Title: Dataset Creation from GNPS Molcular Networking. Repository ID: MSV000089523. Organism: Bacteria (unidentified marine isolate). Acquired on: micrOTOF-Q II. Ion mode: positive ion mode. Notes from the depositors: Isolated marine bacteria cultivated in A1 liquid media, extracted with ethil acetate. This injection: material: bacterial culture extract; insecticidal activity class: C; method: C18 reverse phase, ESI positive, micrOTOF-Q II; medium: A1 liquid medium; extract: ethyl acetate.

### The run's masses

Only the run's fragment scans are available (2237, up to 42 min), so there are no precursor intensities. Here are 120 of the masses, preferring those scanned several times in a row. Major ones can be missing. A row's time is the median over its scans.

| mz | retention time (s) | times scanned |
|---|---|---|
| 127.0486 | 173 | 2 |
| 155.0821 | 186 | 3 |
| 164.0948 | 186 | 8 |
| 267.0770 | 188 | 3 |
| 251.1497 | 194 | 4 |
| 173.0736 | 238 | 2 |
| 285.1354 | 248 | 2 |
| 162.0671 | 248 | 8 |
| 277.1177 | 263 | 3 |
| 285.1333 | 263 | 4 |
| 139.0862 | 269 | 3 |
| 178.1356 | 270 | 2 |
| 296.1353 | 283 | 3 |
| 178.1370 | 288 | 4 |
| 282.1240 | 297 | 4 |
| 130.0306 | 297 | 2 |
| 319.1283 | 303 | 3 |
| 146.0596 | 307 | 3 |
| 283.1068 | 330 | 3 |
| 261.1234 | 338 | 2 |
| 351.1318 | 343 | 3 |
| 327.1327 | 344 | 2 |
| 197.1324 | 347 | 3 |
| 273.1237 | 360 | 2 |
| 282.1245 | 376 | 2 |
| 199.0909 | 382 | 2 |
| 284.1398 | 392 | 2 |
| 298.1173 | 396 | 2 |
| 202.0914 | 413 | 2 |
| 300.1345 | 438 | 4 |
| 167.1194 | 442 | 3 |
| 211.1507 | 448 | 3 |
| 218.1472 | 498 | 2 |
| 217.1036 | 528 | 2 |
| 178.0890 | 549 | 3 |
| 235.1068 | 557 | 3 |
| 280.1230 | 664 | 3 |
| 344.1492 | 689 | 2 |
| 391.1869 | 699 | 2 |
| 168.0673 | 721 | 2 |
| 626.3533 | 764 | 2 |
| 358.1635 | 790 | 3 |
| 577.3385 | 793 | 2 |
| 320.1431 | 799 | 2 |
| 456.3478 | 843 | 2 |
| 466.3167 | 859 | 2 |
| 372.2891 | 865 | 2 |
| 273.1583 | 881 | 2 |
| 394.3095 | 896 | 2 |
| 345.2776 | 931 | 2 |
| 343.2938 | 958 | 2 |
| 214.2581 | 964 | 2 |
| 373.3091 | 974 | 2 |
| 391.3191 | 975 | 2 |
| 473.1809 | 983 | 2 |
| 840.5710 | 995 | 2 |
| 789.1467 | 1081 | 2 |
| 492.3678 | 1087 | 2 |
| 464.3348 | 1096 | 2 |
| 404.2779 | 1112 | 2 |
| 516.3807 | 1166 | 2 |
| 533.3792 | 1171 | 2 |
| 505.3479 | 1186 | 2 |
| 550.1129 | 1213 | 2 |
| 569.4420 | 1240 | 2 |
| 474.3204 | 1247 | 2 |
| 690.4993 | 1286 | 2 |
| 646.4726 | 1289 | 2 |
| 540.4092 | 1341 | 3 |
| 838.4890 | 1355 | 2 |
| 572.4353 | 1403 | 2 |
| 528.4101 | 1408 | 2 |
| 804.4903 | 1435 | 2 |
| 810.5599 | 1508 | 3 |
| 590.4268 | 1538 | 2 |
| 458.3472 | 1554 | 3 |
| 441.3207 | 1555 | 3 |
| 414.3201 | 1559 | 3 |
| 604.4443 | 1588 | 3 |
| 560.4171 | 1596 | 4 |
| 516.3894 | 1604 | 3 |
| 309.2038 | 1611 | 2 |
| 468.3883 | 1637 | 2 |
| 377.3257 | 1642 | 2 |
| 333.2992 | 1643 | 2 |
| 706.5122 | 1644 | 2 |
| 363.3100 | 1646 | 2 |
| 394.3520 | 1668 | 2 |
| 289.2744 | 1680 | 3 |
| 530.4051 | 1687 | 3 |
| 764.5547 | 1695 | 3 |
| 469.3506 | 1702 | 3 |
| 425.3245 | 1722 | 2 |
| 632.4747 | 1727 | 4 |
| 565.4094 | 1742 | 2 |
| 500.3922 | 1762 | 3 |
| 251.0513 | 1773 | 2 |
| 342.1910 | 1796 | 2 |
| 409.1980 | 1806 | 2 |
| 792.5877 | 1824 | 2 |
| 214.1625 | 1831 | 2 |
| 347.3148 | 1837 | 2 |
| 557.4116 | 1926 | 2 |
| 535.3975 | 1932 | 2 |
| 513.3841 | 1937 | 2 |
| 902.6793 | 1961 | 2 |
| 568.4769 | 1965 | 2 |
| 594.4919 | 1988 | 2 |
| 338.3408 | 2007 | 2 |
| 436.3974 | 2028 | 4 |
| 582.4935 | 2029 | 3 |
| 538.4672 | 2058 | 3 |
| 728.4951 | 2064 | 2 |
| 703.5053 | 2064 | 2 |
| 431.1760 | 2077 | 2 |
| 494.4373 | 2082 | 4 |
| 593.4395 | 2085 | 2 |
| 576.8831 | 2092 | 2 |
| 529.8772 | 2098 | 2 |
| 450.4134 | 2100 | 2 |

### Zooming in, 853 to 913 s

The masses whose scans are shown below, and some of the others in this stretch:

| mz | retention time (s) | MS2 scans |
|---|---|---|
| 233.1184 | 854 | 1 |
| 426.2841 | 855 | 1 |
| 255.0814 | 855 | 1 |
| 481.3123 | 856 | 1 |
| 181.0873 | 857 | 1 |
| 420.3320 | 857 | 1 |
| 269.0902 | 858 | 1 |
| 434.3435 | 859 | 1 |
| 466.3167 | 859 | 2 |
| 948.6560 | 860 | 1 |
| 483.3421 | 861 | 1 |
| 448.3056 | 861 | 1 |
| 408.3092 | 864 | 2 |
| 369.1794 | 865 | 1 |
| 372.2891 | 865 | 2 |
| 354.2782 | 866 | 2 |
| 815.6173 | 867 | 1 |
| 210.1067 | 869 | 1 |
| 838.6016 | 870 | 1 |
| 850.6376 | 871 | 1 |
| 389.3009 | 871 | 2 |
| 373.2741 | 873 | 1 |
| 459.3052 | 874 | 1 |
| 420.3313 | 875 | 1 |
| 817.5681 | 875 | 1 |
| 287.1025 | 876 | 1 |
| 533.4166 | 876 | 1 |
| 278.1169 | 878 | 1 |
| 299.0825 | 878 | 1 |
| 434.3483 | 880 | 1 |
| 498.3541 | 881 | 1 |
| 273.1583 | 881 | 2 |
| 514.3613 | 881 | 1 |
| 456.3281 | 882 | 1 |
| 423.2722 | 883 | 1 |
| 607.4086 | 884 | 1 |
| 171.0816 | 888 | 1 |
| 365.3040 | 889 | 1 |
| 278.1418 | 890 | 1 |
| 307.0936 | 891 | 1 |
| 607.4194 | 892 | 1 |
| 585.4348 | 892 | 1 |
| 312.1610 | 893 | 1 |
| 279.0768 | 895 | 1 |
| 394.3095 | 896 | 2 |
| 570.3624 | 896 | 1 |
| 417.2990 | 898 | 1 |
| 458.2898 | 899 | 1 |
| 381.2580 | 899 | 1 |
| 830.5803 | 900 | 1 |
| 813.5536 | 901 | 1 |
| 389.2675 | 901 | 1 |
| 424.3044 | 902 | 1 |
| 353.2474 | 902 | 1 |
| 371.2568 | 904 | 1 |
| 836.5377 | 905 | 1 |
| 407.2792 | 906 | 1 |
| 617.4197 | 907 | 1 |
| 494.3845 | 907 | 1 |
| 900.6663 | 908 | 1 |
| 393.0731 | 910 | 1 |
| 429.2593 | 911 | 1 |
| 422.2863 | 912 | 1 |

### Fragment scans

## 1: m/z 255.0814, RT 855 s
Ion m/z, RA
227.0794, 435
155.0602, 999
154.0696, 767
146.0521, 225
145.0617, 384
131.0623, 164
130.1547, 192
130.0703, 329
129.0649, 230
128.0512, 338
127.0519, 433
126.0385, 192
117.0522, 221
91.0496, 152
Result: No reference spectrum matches. No formula scored well. Precursor loses C5H7NO3 to 126.0385. Fragments with one fitting formula: 117.0522 C5H9O3+.

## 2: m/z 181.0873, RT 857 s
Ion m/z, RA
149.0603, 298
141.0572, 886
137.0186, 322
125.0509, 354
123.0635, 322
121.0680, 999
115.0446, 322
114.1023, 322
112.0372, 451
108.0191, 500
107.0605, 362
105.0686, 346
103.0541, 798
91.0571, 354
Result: Ion formula probably C10H13O3+. Some main peaks are unassigned, so the spectrum may be mixed.

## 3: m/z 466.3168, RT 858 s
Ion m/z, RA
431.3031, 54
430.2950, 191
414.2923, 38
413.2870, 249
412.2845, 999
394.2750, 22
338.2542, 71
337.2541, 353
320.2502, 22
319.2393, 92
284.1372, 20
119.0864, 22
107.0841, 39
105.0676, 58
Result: Tentatively glycocholic acid, CC(CCC(=O)NCC(=O)O)C1CCC2C3C(O)CC4CC(O)CCC4(C)C3CC(O)C12C (C26H43NO6, [M+H]+). Likely class: Steroids and steroid derivatives.
Ranked candidates for C26H43NO6 [M+H]+:
  glycocholic acid, CC(CCC(=O)NCC(=O)O)C1CCC2C3C(O)CC4CC(O)CCC4(C)C3CC(O)C12C: 0.58
  CC(CCC(=O)NCC(=O)O)C1CCC2C3(O)CCC4CC(O)CCC4(C)C3CC(O)C12C: 0.12
  something else: 0.30
Peak formulas, by exact mass:
  430.2950: C26H40NO4+ (2 H2O lost)
  412.2845: C26H38NO3+ (3 H2O lost)
  338.2542: C16H36NO6+
  319.2393: C24H31+
  105.0676: C8H9+

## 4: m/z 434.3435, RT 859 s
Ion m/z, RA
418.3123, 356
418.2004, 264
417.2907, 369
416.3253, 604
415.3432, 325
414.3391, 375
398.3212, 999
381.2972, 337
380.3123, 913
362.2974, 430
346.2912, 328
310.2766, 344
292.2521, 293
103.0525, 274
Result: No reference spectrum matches. No formula scored well. Precursor loses 2 H2O to 398.3212, 3 H2O to 380.3123.

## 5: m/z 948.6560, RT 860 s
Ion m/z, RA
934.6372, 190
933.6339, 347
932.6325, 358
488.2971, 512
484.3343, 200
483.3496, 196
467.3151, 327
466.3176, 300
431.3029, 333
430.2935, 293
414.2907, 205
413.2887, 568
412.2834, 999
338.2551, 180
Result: Elutes with scan 3, and the two masses fit one molecule, C26H43NO6, as [M+H]+ there and [2M+NH4]+ here. [2M+NH4]+ of C26H43NO6: glycocholic acid, CC(CCC(=O)NCC(=O)O)C1CCC2C3C(O)CC4CC(O)CCC4(C)C3CC(O)C12C, or an isomer much like it. This ion alone may not settle the call.
Peak formulas, by exact mass:
  934.6372: C51H88N3O12+ (CH2 lost)

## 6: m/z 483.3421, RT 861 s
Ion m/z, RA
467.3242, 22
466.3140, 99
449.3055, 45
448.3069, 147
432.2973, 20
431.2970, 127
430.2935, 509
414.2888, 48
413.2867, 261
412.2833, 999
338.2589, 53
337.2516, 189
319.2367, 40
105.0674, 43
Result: Appears at about the same time as scan 5, and together they fit one molecule, C26H43NO6, as [2M+NH4]+ there and [M+NH4]+ here. [M+NH4]+ of C26H43NO6: glycocholic acid, CC(CCC(=O)NCC(=O)O)C1CCC2C3C(O)CC4CC(O)CCC4(C)C3CC(O)C12C, or an isomer much like it.
Ranked candidates for C26H43NO6 [M+NH4]+:
  glycocholic acid, CC(CCC(=O)NCC(=O)O)C1CCC2C3C(O)CC4CC(O)CCC4(C)C3CC(O)C12C: 0.36
  CC(CCC(=O)NCC(=O)O)C1CCC2C3(O)CCC4CC(O)CCC4(C)C3CC(O)C12C: 0.15
  glycohyocholic acid, CC(CCC(=O)NCC(=O)O)C1CCC2C3C(O)C(O)C4CC(O)CCC4(C)C3CCC12C: 0.13
  CC(CCC(=O)NCC(=O)O)C1CCC2C3CC(O)C4CC(O)CCC4(C)C3CC(O)C12C: 0.12
  something else: 0.24
Peak formulas, by exact mass:
  466.3140: C26H44NO6+ (NH3 lost)
  448.3069: C26H42NO5+ (H2O + NH3 lost)
  430.2935: C26H40NO4+ (2 H2O + NH3 lost)
  412.2833: C26H38NO3+
  337.2516: C24H33O+

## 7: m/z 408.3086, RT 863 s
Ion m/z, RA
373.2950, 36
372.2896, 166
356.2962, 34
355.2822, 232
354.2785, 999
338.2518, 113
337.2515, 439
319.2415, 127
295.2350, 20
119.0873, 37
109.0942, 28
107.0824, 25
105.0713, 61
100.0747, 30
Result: C24H42NO4+; most likely C24H41NO4 as [M+H]+. No structure assigned.
Ranked candidates for C24H41NO4 [M+H]+:
  CC(CCC(N)=O)C1CCC2C3C(O)CC4CC(O)CCC4(C)C3CC(O)C12C: 0.20
  CC(CCC(N)=O)C1CCC2C3C(O)C(O)C4CC(O)CCC4(C)C3CCC12C (in silico): 0.03
  something else: 0.77
Peak formulas, by exact mass:
  372.2896: C24H38NO2+ (2 H2O lost)
  354.2785: C24H36NO+ (3 H2O lost)
  337.2515: C24H33O+
  319.2415: C24H31+
  105.0713: C8H9+

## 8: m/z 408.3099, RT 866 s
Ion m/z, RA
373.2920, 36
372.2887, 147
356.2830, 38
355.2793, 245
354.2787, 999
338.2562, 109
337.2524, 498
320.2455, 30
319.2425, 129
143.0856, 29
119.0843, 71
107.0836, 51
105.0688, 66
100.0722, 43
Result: The ion is C24H42NO4+.
Peak formulas, by exact mass:
  372.2887: C24H38NO2+ (2 H2O lost)
  354.2787: C24H36NO+ (3 H2O lost)
  337.2524: C24H33O+
  319.2425: C24H31+
  119.0843: C9H11+
  107.0836: C8H11+
  105.0688: C8H9+

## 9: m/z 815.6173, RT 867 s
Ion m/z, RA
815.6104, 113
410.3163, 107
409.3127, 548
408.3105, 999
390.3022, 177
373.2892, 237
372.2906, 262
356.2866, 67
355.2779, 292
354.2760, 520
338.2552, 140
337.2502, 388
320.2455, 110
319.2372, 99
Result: Elutes with scan 7, and the two masses fit one molecule, C24H41NO4, as [M+H]+ there and [2M+H]+ here. That would make the ion C48H83N2O8+.
Peak formulas, by exact mass:
  815.6104: precursor
  408.3105: C24H42NO4+
  372.2906: C24H38NO2+
  354.2760: C24H36NO+

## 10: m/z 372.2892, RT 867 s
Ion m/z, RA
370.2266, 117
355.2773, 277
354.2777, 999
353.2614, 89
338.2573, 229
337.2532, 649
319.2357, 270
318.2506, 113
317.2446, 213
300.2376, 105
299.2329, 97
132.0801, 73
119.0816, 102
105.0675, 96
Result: Appears at about the same time as scan 7, and together they fit one molecule, C24H41NO4, as [M+H]+ there and [M+H-2H2O]+ here. That would make the ion C24H38NO2+.
Peak formulas, by exact mass:
  354.2777: C24H36NO+ (H2O lost)
  337.2532: C24H33O+ (H2O + NH3 lost)
  317.2446: C21H33O2+ (C3H5N lost)
  299.2329: C21H31O+ (C3H7NO lost)
  132.0801: C9H10N+
  105.0675: C8H9+

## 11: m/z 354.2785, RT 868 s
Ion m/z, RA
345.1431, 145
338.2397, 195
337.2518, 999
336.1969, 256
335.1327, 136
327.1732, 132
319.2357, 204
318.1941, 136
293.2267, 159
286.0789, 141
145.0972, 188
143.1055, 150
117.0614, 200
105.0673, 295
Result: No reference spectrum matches. No formula scored well. Precursor loses NH3 to 337.2518.

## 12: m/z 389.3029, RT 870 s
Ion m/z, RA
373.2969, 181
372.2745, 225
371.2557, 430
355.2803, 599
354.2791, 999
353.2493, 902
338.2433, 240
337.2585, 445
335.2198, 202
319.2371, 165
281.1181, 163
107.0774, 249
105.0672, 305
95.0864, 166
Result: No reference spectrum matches. No formula scored well. Precursor loses NH3 to 372.2745. Fragments with one fitting formula: 95.0864 C7H11+.

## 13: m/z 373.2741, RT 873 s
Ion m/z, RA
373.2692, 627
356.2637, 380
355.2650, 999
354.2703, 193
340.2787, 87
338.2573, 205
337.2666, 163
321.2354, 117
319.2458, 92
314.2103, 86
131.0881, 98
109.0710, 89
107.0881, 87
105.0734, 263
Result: The ion is C24H37O3+.
Peak formulas, by exact mass:
  373.2692: precursor
  355.2650: C24H35O2+ (H2O lost)

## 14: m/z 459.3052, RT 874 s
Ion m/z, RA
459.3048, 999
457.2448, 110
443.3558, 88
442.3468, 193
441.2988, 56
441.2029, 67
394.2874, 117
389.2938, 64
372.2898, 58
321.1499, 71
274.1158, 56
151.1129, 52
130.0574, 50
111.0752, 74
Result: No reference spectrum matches. No formula scored well. Fragments with one fitting formula: 151.1129 C10H15O+.

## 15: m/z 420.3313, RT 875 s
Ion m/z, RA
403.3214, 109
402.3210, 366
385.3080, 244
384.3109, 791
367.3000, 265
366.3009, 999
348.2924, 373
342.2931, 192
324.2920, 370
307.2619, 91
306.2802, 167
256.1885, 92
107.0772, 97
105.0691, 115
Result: Ion formula probably C22H46NO6+.
Ranked candidates for C22H45NO6 [M+H]+:
  N-hexadecyl-2,3,4,5,6-pentahydroxyhexanamide, CCCCCCCCCCCCCCCCNC(=O)C(O)C(O)C(O)C(O)CO: 0.10
  something else: 0.90
Peak formulas, by exact mass:
  402.3210: C22H44NO5+ (H2O lost)
  384.3109: C22H42NO4+ (2 H2O lost)
  366.3009: C22H40NO3+ (3 H2O lost)
  324.2920: C20H38NO2+
  307.2619: C20H35O2+
  306.2802: C20H36NO+
  105.0691: C8H9+

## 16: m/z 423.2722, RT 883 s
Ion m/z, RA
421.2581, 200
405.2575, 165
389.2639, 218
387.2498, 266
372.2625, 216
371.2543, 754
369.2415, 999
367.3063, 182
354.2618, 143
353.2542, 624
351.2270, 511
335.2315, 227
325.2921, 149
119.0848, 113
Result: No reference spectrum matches. No formula scored well. Precursor loses H2O to 405.2575, 2 H2O to 387.2498, 3 H2O to 369.2415, H3PO4 to 325.2921.

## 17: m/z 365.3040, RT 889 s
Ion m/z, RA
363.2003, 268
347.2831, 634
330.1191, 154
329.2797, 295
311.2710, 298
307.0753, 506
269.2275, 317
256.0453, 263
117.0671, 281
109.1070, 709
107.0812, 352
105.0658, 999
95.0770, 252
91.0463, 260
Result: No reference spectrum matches. No formula scored well. Precursor loses 2 H2O to 329.2797, 3 H2O to 311.2710.

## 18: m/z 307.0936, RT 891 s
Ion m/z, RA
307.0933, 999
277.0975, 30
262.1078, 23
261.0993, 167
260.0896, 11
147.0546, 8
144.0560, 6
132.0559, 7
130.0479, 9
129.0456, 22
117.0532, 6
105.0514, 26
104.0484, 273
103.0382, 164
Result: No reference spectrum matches. No formula scored well. Fragments with one fitting formula: 103.0382 C4H7O3+.

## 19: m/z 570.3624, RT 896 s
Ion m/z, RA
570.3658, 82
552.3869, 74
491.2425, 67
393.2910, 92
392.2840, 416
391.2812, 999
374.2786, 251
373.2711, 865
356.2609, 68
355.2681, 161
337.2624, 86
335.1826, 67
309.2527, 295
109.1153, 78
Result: Ion formula probably C30H52NO9+.
Peak formulas, by exact mass:
  570.3658: precursor
  391.2812: C24H39O4+
  373.2711: C24H37O3+
  335.1826: C19H27O5+
  309.2527: C23H33+

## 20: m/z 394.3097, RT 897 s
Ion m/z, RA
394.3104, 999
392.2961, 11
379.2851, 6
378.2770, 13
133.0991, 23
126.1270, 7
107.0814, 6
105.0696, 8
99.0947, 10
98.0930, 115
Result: C27H40NO+; most likely C27H39NO as [M+H]+. No structure assigned.

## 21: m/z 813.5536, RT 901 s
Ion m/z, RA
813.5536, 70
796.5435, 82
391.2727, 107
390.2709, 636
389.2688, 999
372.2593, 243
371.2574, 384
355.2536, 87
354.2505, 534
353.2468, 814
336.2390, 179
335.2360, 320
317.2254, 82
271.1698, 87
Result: The ion is C48H77O10+.
Peak formulas, by exact mass:
  813.5536: precursor
  389.2688: C24H37O4+
  371.2574: C24H35O3+
  353.2468: C24H33O2+
  335.2360: C24H31O+
  317.2254: C24H29+
  271.1698: C18H23O2+

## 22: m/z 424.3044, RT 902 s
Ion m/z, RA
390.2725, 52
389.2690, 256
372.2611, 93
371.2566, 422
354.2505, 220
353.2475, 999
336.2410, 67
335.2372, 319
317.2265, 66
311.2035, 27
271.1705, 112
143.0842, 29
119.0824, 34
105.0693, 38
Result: [M+NH4]+ of C24H38O5; probably 7-Ketodeoxycholic acid, CC(CCC(=O)O)C1CCC2C3C(=O)CC4CC(O)CCC4(C)C3CC(O)C12C or a near isomer.
Ranked candidates for C24H38O5 [M+NH4]+:
  7-Ketodeoxycholic acid, CC(CCC(=O)O)C1CCC2C3C(=O)CC4CC(O)CCC4(C)C3CC(O)C12C: 0.47
  something else: 0.53
Peak formulas, by exact mass:
  389.2690: C24H37O4+ (H2O + NH3 lost)
  371.2566: C24H35O3+ (2 H2O + NH3 lost)
  353.2475: C24H33O2+
  335.2372: C24H31O+

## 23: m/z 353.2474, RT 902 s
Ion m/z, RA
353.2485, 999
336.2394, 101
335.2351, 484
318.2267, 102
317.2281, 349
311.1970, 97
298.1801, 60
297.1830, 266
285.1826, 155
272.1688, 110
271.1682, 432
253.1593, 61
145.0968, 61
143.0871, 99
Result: The ion is C24H33O2+.
Peak formulas, by exact mass:
  353.2485: precursor
  335.2351: C24H31O+ (H2O lost)
  317.2281: C24H29+ (2 H2O lost)
  311.1970: C21H27O2+ (C3H6 lost)
  297.1830: C20H25O2+ (C4H8 lost)
  285.1826: C19H25O2+ (C5H8 lost)
  271.1682: C18H23O2+ (C6H10 lost)
  253.1593: C18H21O+

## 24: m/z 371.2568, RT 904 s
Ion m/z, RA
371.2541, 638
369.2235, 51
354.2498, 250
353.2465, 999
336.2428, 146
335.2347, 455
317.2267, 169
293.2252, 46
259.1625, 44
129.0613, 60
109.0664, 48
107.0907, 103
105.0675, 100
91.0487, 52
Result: Elutes with scan 22, and together they fit one molecule, C24H38O5, as [M+NH4]+ there and [M+H-2H2O]+ here. That would make the ion C24H35O3+.
Peak formulas, by exact mass:
  371.2541: precursor
  353.2465: C24H33O2+ (H2O lost)
  335.2347: C24H31O+ (2 H2O lost)
  317.2267: C24H29+ (3 H2O lost)
  293.2252: C22H29+ (C2H6O3 lost)
  105.0675: C8H9+

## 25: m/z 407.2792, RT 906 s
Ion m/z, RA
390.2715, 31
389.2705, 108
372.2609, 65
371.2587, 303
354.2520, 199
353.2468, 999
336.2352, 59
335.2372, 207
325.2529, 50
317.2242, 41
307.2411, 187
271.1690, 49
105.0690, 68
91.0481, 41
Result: Elutes with scan 22, and together they fit one molecule, C24H38O5, as [M+NH4]+ there and [M+H]+ here. That would make the ion C24H39O5+.
Peak formulas, by exact mass:
  389.2705: C24H37O4+ (H2O lost)
  371.2587: C24H35O3+ (2 H2O lost)
  353.2468: C24H33O2+ (3 H2O lost)
  335.2372: C24H31O+
  325.2529: C23H33O+
  317.2242: C24H29+
  307.2411: C23H31+
  105.0690: C8H9+

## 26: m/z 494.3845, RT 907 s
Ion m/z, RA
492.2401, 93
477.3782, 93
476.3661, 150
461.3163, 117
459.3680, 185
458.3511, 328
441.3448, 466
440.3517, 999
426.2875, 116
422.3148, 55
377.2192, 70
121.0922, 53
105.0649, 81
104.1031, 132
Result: Ion formula probably C29H52NO5+.
Peak formulas, by exact mass:
  476.3661: C29H50NO4+ (H2O lost)
  440.3517: C29H46NO2+ (3 H2O lost)

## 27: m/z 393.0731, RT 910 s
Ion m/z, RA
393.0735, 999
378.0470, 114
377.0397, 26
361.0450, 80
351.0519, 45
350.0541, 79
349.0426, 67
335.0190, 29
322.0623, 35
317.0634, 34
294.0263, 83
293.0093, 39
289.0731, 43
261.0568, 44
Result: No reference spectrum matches. No formula scored well. Precursor loses CH4O to 361.0450.

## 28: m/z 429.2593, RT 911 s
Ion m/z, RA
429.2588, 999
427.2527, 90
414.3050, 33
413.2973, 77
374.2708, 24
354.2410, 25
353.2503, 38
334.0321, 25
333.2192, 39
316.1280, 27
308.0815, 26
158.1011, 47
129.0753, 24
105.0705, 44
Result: Ion formula probably C24H38NaO5+. This ion alone may not settle the call.

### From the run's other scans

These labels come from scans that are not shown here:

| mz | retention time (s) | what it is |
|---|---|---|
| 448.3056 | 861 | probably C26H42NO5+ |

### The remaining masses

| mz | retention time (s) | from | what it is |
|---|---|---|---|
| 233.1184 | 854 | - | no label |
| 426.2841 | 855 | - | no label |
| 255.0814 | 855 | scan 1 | no label |
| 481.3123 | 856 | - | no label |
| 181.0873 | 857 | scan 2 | tentatively C10H13O3+ (the spectrum may be mixed) |
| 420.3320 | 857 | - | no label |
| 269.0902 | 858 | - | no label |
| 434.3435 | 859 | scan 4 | no label |
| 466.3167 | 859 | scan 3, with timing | probably [M+H]+ of the molecule that gives 483.3421 (glycocholic acid or an isomer) |
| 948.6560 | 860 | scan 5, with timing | probably [2M+NH4]+ of the molecule that gives 483.3421 (glycocholic acid or an isomer) |
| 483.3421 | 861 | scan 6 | glycocholic acid or an isomer, C26H43NO6 [M+NH4]+ |
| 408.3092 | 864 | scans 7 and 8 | probably C24H41NO4 [M+H]+ |
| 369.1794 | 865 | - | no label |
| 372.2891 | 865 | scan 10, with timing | probably [M+H-2H2O]+ of the molecule that gives 408.3092 (C24H41NO4) |
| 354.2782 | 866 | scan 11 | no label |
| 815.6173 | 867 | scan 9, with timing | probably [2M+H]+ of the molecule that gives 408.3092 (C24H41NO4) |
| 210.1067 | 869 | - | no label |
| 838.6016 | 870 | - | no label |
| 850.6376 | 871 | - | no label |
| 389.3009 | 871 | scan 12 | no label |
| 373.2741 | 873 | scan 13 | C24H37O3+ |
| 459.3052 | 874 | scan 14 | no label |
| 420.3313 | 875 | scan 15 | tentatively C22H46NO6+ |
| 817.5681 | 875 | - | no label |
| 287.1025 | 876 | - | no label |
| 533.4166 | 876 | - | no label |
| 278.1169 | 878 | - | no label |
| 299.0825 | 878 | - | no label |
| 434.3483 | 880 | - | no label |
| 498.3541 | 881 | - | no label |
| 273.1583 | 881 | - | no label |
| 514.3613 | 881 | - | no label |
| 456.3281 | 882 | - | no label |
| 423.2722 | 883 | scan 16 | no label |
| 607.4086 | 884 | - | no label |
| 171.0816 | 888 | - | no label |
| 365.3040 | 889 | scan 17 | no label |
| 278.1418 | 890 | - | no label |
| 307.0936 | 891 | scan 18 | no label |
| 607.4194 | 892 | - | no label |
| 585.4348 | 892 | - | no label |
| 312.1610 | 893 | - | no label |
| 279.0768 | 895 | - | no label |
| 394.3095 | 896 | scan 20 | probably C27H39NO [M+H]+ |
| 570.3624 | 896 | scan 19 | tentatively C30H52NO9+ |
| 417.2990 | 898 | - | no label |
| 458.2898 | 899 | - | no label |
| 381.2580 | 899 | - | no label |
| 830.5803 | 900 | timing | probably [2M+NH4]+ of the molecule that gives 424.3044 (likely 7-Ketodeoxycholic acid or an isomer) |
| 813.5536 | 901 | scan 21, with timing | probably [2M+H]+ of the molecule that gives 424.3044 (likely 7-Ketodeoxycholic acid or an isomer) |
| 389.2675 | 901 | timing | probably [M+H-H2O]+ of the molecule that gives 424.3044 (likely 7-Ketodeoxycholic acid or an isomer) |
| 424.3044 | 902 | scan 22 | likely 7-Ketodeoxycholic acid or an isomer, C24H38O5 [M+NH4]+ |
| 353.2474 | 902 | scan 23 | C24H33O2+ |
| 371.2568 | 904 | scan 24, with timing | probably [M+H-2H2O]+ of the molecule that gives 424.3044 (likely 7-Ketodeoxycholic acid or an isomer) |
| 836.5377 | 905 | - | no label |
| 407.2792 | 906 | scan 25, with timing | probably [M+H]+ of the molecule that gives 424.3044 (likely 7-Ketodeoxycholic acid or an isomer) |
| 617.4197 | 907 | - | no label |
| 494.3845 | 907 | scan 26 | tentatively C29H52NO5+ |
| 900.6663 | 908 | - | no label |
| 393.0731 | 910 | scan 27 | no label |
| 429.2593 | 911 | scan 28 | tentatively C24H38NaO5+ |
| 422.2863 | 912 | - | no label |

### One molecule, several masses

- At 861 s, 3 masses probably come from one molecule, glycocholic acid or an isomer (C26H43NO6): 483.3421 [M+NH4]+, 466.3167 [M+H]+ and 948.6560 [2M+NH4]+.
- At 864 s, 3 masses probably come from one molecule, C24H41NO4: 408.3092 [M+H]+, 372.2891 [M+H-2H2O]+ and 815.6173 [2M+H]+.
- At 902 s, 6 masses probably come from one molecule, likely 7-Ketodeoxycholic acid or an isomer (C24H38O5): 424.3044 [M+NH4]+, 407.2792 [M+H]+, 389.2675 [M+H-H2O]+, 371.2568 [M+H-2H2O]+, 813.5536 [2M+H]+ and 830.5803 [2M+NH4]+.